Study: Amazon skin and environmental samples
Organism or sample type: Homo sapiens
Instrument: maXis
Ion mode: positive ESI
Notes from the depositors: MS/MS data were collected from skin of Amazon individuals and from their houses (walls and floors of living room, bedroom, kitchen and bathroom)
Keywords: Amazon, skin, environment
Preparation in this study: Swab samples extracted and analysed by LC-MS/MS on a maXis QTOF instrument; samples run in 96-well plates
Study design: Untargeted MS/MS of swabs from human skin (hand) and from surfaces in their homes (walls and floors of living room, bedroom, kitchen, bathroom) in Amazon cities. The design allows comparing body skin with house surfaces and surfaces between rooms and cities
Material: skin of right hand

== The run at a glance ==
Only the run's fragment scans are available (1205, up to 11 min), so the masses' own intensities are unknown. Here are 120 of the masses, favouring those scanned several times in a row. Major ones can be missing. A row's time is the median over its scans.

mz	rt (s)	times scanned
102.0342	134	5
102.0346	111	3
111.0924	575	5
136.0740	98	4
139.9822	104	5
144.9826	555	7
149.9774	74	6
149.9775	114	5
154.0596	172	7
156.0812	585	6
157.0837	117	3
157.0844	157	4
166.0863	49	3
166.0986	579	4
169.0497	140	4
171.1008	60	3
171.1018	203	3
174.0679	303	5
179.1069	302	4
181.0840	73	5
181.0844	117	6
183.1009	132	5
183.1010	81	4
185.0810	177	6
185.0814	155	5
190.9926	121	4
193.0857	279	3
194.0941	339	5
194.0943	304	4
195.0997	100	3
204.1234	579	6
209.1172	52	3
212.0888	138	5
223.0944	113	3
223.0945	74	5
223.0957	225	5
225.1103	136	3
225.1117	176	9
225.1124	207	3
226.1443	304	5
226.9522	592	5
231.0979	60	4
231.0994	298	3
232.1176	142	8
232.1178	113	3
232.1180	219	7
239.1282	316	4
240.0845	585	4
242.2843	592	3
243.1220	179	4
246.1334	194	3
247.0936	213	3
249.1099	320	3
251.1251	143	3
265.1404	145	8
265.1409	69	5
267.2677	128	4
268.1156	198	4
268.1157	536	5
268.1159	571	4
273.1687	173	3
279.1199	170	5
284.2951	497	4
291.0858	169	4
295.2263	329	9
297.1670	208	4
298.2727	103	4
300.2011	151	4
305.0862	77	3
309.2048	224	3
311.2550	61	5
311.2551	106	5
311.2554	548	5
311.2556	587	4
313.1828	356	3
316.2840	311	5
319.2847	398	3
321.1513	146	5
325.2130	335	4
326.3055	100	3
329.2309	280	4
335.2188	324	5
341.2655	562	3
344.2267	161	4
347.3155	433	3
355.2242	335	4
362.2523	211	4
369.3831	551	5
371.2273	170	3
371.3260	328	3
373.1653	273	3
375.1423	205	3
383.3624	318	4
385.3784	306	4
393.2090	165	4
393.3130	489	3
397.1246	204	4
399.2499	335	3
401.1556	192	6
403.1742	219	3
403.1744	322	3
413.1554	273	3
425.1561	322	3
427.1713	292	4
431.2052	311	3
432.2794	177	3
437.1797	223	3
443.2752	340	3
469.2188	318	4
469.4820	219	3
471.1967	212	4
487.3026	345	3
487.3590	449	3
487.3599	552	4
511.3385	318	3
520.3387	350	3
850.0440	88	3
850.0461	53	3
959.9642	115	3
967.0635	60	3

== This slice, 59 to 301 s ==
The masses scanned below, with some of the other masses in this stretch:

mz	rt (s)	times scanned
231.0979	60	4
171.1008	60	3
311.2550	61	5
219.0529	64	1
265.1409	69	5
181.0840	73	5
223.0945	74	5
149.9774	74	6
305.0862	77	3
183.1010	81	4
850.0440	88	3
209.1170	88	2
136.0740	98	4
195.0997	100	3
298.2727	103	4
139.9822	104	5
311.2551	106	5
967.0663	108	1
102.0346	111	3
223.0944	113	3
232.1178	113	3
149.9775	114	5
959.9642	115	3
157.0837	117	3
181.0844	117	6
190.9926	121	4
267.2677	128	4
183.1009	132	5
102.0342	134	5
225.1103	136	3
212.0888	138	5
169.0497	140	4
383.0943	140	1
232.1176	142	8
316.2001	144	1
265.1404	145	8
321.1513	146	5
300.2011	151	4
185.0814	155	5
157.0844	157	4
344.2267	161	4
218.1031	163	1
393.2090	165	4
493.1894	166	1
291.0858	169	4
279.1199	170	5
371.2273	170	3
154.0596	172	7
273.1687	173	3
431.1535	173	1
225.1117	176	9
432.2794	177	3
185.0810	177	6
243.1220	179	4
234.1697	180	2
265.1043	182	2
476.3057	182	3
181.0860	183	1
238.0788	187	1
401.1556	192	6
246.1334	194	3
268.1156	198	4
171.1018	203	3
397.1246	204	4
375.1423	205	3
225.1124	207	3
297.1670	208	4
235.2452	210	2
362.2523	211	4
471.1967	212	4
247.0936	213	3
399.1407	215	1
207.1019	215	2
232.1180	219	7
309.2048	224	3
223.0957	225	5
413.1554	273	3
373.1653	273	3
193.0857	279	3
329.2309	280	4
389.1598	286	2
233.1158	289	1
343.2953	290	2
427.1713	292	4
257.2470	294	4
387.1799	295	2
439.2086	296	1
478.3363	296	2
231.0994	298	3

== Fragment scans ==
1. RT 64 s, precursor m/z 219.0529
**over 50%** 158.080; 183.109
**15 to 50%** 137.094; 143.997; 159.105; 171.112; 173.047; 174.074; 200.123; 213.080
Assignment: Precursor loses CH2O2 to 173.047.

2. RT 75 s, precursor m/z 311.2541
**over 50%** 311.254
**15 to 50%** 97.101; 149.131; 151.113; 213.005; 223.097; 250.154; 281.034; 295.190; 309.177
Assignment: Small ions: 97.101 C7H13+.

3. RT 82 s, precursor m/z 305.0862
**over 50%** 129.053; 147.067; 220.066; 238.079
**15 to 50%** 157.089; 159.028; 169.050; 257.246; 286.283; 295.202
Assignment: Precursor loses C6H10O4 to 159.028, C6H8O6 to 129.053.

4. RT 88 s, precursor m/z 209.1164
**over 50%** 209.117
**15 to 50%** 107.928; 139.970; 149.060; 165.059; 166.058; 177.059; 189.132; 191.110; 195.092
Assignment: Best ion formula, uncertain: C12H17O3+. A better scan would help confirm this. Much of the strong signal is not assigned to this ion.

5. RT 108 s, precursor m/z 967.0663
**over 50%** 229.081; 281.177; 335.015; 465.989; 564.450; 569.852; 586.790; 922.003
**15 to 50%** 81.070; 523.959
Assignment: Small ions: 81.070 C6H9+.

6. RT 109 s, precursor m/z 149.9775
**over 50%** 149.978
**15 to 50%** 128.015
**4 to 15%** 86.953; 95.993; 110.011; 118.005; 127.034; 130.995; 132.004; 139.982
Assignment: Best ion formula, uncertain: C4H5ClNOS+.

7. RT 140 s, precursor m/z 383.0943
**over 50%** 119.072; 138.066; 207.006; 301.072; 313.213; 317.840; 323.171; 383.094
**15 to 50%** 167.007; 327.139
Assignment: Best ion formula, uncertain: C15H20NaO10+. Another ion of the same compound would help confirm this. Much of the strong signal is not assigned to this ion.

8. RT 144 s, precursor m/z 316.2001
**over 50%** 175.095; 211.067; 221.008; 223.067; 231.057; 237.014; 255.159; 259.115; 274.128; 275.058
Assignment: No annotation.

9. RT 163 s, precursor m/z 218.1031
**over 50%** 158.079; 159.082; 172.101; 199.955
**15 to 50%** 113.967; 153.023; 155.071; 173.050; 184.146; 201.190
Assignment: Best ion formula, uncertain: C9H16NO5+. This spectrum alone may not be enough to confirm it. Much of the strong signal is not assigned to this ion.

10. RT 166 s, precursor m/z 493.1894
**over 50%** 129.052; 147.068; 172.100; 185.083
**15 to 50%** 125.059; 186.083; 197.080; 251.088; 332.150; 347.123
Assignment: No confident match or formula.

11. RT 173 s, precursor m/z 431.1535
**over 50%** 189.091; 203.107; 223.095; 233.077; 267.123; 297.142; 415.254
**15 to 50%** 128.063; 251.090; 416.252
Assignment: Precursor loses C6H12O6 to 251.090.

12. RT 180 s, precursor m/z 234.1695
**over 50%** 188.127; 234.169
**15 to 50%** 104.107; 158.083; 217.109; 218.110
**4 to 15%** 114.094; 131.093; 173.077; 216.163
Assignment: Best ion formula, uncertain: C11H24NO4+.

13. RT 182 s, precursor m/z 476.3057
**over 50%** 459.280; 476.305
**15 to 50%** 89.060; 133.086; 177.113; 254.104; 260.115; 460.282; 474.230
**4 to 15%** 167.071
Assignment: [M+NH4]+ of C20H42O11: decaethylene glycol, OCCOCCOCCOCCOCCOCCOCCOCCOCCOCCO.
Possible structures for C20H42O11 [M+NH4]+ (probability):
- decaethylene glycol, OCCOCCOCCOCCOCCOCCOCCOCCOCCOCCO, p=98%
- none of these, p=2%
Assigned peaks:
- 476.305 C20H46NO11+ (precursor)
- 459.280 C20H43O11+
- 177.113 C8H17O4+ (piece *CCOCCOCCOCCO)
- 167.071 C9H11O3+
- 133.086 C6H13O3+ (piece *CCOCCOCCO)
- 89.060 C4H9O2+ (piece *CCOCCO)

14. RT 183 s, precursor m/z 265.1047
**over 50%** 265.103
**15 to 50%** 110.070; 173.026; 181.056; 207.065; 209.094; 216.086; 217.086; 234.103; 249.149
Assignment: Unknown.

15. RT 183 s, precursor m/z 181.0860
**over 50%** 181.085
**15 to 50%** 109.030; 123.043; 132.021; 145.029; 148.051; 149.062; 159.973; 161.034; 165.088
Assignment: Ion C10H13O3+, likely [M+H]+ of C10H12O3; structure open.

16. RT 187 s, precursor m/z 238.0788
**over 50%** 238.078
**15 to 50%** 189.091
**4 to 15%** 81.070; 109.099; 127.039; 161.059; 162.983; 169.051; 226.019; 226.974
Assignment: No confident match or formula.

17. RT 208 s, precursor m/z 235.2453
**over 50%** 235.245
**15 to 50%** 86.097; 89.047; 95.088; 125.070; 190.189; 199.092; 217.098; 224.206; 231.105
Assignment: Unknown.

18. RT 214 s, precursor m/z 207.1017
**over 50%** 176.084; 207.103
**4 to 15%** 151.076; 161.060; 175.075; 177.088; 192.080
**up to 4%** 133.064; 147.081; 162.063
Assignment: Composition C12H15O3+; not identified further.
Assigned peaks:
- 207.103 C12H15O3+ (precursor)
- 176.084 C11H12O2+•
- 175.075 C11H11O2+
- 161.060 C10H9O2+
- 151.076 C9H11O2+
- 133.064 C9H9O+

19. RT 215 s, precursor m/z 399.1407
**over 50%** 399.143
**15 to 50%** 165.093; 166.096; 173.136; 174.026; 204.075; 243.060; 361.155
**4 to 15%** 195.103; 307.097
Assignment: No annotation.

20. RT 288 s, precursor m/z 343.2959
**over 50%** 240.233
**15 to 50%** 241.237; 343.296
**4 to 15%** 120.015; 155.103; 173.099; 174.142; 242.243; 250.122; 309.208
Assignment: Composition C19H39N2O3+; not identified further. Likely class: Carboxylic acids and derivatives. A better scan would help confirm this.
Assigned peaks:
- 343.296 C19H39N2O3+ (precursor)
- 240.233 C15H30NO+

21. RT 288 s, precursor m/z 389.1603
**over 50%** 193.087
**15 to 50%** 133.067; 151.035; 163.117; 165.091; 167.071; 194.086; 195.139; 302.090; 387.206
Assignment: Composition C21H25O7+; not identified further. A better scan would help confirm this.

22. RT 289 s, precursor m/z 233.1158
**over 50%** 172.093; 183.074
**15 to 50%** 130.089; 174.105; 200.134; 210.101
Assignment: Best ion formula, uncertain: C12H18NaO3+. Another ion of the same compound would help confirm this. Much of the strong signal is not assigned to this ion.

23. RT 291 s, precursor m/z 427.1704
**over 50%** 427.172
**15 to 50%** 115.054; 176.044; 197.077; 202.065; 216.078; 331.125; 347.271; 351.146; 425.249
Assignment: Best ion formula, uncertain: C22H28NaO7+. A better scan would help confirm this.
Possible structures for C22H28O7 [M+Na]+ (probability):
- C=CCc1cc(OC)c(OC(C)C(O)c2cc(OC)c(O)c(OC)c2)c(OC)c1, p=9%
- C=CCc1cc(OC)c(OC(C)C(O)c2cc(O)c(OC)c(OC)c2)c(OC)c1, p=7%
- none of these, p=84%
Assigned peaks:
- 427.172 C22H28NaO7+ (precursor)
- 351.146 C18H23O7+
- 216.078 C13H12O3+•
- 197.077 C8H14NaO4+
- 176.044 C8H9NaO3+•
- 115.054 C9H7+

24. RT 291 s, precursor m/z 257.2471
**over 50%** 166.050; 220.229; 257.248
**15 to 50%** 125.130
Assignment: Best ion formula, uncertain: C16H33O2+. A better scan would help confirm this. Much of the strong signal is not assigned to this ion.

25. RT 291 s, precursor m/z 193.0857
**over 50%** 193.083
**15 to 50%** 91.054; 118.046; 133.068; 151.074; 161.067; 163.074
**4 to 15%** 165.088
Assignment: Precursor loses CH2O to 163.074, C2H2O to 151.074. Small ions: 91.054 C7H7+.

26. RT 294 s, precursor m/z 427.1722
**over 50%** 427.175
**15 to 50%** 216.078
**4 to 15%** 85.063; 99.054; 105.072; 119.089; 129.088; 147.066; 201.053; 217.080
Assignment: Ion C22H28NaO7+, likely [M+Na]+ of C22H28O7; structure open. A better scan would help confirm this.
Possible structures for C22H28O7 [M+Na]+ (probability):
- C=CCc1cc(OC)c(OC(C)C(O)c2cc(OC)c(O)c(OC)c2)c(OC)c1, p=11%
- C=CCc1cc(OC)c(OC(C)C(O)c2cc(O)c(OC)c(OC)c2)c(OC)c1, p=8%
- none of these, p=81%
Assigned peaks:
- 427.175 C22H28NaO7+ (precursor)
- 216.078 C13H12O3+•
- 201.053 C10H10NaO3+

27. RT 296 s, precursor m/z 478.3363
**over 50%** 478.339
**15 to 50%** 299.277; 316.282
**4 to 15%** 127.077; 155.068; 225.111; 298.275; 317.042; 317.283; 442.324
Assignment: Precursor loses C6H10O5 to 316.282.

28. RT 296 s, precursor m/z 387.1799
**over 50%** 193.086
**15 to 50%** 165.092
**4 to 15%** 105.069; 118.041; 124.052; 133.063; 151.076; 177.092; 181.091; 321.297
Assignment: Composition C22H27O6+; not identified further.
Possible structures for C22H28O7 [M+H-H2O]+ (probability):
- C=CCc1cc(OC)c(OC(C)C(O)c2cc(OC)c(O)c(OC)c2)c(OC)c1, p=29%
- C=CCc1cc(OC)c(OC(C)C(O)c2cc(O)c(OC)c(OC)c2)c(OC)c1, p=5%
- none of these, p=66%
Assigned peaks:
- 193.086 C11H13O3+
- 165.092 C10H13O2+
- 151.076 C9H11O2+
- 124.052 C7H8O2+•
- 118.041 C8H6O+•
- 105.069 C8H9+

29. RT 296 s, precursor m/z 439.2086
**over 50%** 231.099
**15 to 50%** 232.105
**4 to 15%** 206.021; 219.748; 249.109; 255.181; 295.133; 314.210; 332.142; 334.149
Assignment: Best ion formula, uncertain: C24H32NaO6+. Another ion of the same compound would help confirm this.
Assigned peaks:
- 295.133 C19H19O3+
- 249.109 C12H18NaO4+
- 231.099 C12H16NaO3+

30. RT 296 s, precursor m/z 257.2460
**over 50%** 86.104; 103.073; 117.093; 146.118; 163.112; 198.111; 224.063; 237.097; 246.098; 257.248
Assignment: Best ion formula, uncertain: C16H33O2+. A better scan would help confirm this. Much of the strong signal is not assigned to this ion.

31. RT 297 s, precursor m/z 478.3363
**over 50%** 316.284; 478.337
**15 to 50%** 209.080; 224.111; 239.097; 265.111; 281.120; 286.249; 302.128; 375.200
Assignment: Ranked ion formulas (unconfirmed): C28H48NO3S+, score 0.13. Precursor loses C6H10O5 to 316.284.

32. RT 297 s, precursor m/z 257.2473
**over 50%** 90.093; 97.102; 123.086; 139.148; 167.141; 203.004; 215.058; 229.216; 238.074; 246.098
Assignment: Best ion formula, uncertain: C16H33O2+. Much of the strong signal is not assigned to this ion.

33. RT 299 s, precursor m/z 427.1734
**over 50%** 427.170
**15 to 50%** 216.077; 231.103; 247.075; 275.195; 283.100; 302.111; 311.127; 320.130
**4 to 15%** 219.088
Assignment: Best ion formula, uncertain: C22H28NaO7+. A better scan would help confirm this.

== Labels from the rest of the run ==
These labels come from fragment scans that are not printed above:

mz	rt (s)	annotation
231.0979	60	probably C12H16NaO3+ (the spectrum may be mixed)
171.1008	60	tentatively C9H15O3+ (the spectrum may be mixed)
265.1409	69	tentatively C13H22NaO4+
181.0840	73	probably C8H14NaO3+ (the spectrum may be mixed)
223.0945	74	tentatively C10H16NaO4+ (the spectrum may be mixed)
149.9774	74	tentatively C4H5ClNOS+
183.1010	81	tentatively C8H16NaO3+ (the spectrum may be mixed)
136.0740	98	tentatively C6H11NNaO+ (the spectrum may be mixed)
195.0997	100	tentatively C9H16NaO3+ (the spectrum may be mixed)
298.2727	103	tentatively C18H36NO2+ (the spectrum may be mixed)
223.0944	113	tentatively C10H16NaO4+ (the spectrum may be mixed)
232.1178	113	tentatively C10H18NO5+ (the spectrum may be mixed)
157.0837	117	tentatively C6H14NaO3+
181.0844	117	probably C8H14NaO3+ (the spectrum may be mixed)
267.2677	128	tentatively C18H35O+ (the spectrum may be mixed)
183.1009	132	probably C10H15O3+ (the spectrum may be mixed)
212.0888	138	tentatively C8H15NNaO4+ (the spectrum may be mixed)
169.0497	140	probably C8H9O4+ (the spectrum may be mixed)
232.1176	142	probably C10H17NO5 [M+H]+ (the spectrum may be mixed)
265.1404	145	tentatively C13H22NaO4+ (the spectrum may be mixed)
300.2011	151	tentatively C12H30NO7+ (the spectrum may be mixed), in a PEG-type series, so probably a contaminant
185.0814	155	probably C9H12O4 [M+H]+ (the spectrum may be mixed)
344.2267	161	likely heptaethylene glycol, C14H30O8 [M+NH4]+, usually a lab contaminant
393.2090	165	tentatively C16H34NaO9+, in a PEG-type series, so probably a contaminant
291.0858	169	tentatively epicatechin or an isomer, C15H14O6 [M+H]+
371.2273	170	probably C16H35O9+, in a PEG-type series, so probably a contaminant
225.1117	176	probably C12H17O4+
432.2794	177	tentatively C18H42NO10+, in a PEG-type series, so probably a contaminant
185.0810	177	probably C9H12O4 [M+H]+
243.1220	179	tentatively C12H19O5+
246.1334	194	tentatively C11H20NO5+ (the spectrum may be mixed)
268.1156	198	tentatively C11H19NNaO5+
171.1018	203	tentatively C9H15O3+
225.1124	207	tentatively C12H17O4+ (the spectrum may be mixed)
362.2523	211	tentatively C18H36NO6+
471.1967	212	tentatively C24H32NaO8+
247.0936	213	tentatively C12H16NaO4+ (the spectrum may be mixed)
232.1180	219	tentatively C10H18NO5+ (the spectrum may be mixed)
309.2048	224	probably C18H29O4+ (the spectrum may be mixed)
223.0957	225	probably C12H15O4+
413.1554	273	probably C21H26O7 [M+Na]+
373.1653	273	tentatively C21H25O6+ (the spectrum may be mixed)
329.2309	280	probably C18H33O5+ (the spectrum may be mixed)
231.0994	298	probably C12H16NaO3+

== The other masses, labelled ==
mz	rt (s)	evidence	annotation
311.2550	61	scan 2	unlabelled
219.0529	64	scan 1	unlabelled
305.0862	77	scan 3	unlabelled
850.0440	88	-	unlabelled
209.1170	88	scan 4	tentatively C12H17O3+ (the spectrum may be mixed)
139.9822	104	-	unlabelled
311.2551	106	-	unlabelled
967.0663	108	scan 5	unlabelled
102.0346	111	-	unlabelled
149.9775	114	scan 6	tentatively C4H5ClNOS+
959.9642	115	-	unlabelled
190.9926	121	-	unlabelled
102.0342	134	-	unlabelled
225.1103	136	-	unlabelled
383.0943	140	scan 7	tentatively C15H20NaO10+ (the spectrum may be mixed)
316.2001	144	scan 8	unlabelled
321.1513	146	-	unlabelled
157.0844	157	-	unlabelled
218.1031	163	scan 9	tentatively C9H16NO5+ (the spectrum may be mixed)
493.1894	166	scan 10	unlabelled
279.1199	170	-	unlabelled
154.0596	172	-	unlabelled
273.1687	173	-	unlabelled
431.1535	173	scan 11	unlabelled
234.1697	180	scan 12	tentatively C11H24NO4+
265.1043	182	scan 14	unlabelled
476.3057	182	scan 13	decaethylene glycol, C20H42O11 [M+NH4]+, usually a lab contaminant
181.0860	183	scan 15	probably C10H12O3 [M+H]+
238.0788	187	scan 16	unlabelled
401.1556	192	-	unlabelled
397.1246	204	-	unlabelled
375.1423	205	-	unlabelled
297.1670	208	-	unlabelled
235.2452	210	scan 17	unlabelled
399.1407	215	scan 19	unlabelled
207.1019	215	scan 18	C12H15O3+
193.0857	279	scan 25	unlabelled
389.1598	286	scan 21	probably C21H25O7+
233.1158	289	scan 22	tentatively C12H18NaO3+ (the spectrum may be mixed)
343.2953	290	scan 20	probably C19H39N2O3+
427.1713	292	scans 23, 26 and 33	probably C22H28O7 [M+Na]+
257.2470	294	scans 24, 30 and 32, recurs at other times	tentatively C16H33O2+ (the spectrum may be mixed) (perhaps background, or a peak's tail)
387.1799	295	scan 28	C22H27O6+
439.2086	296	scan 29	tentatively C24H32NaO6+
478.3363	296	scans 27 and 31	unlabelled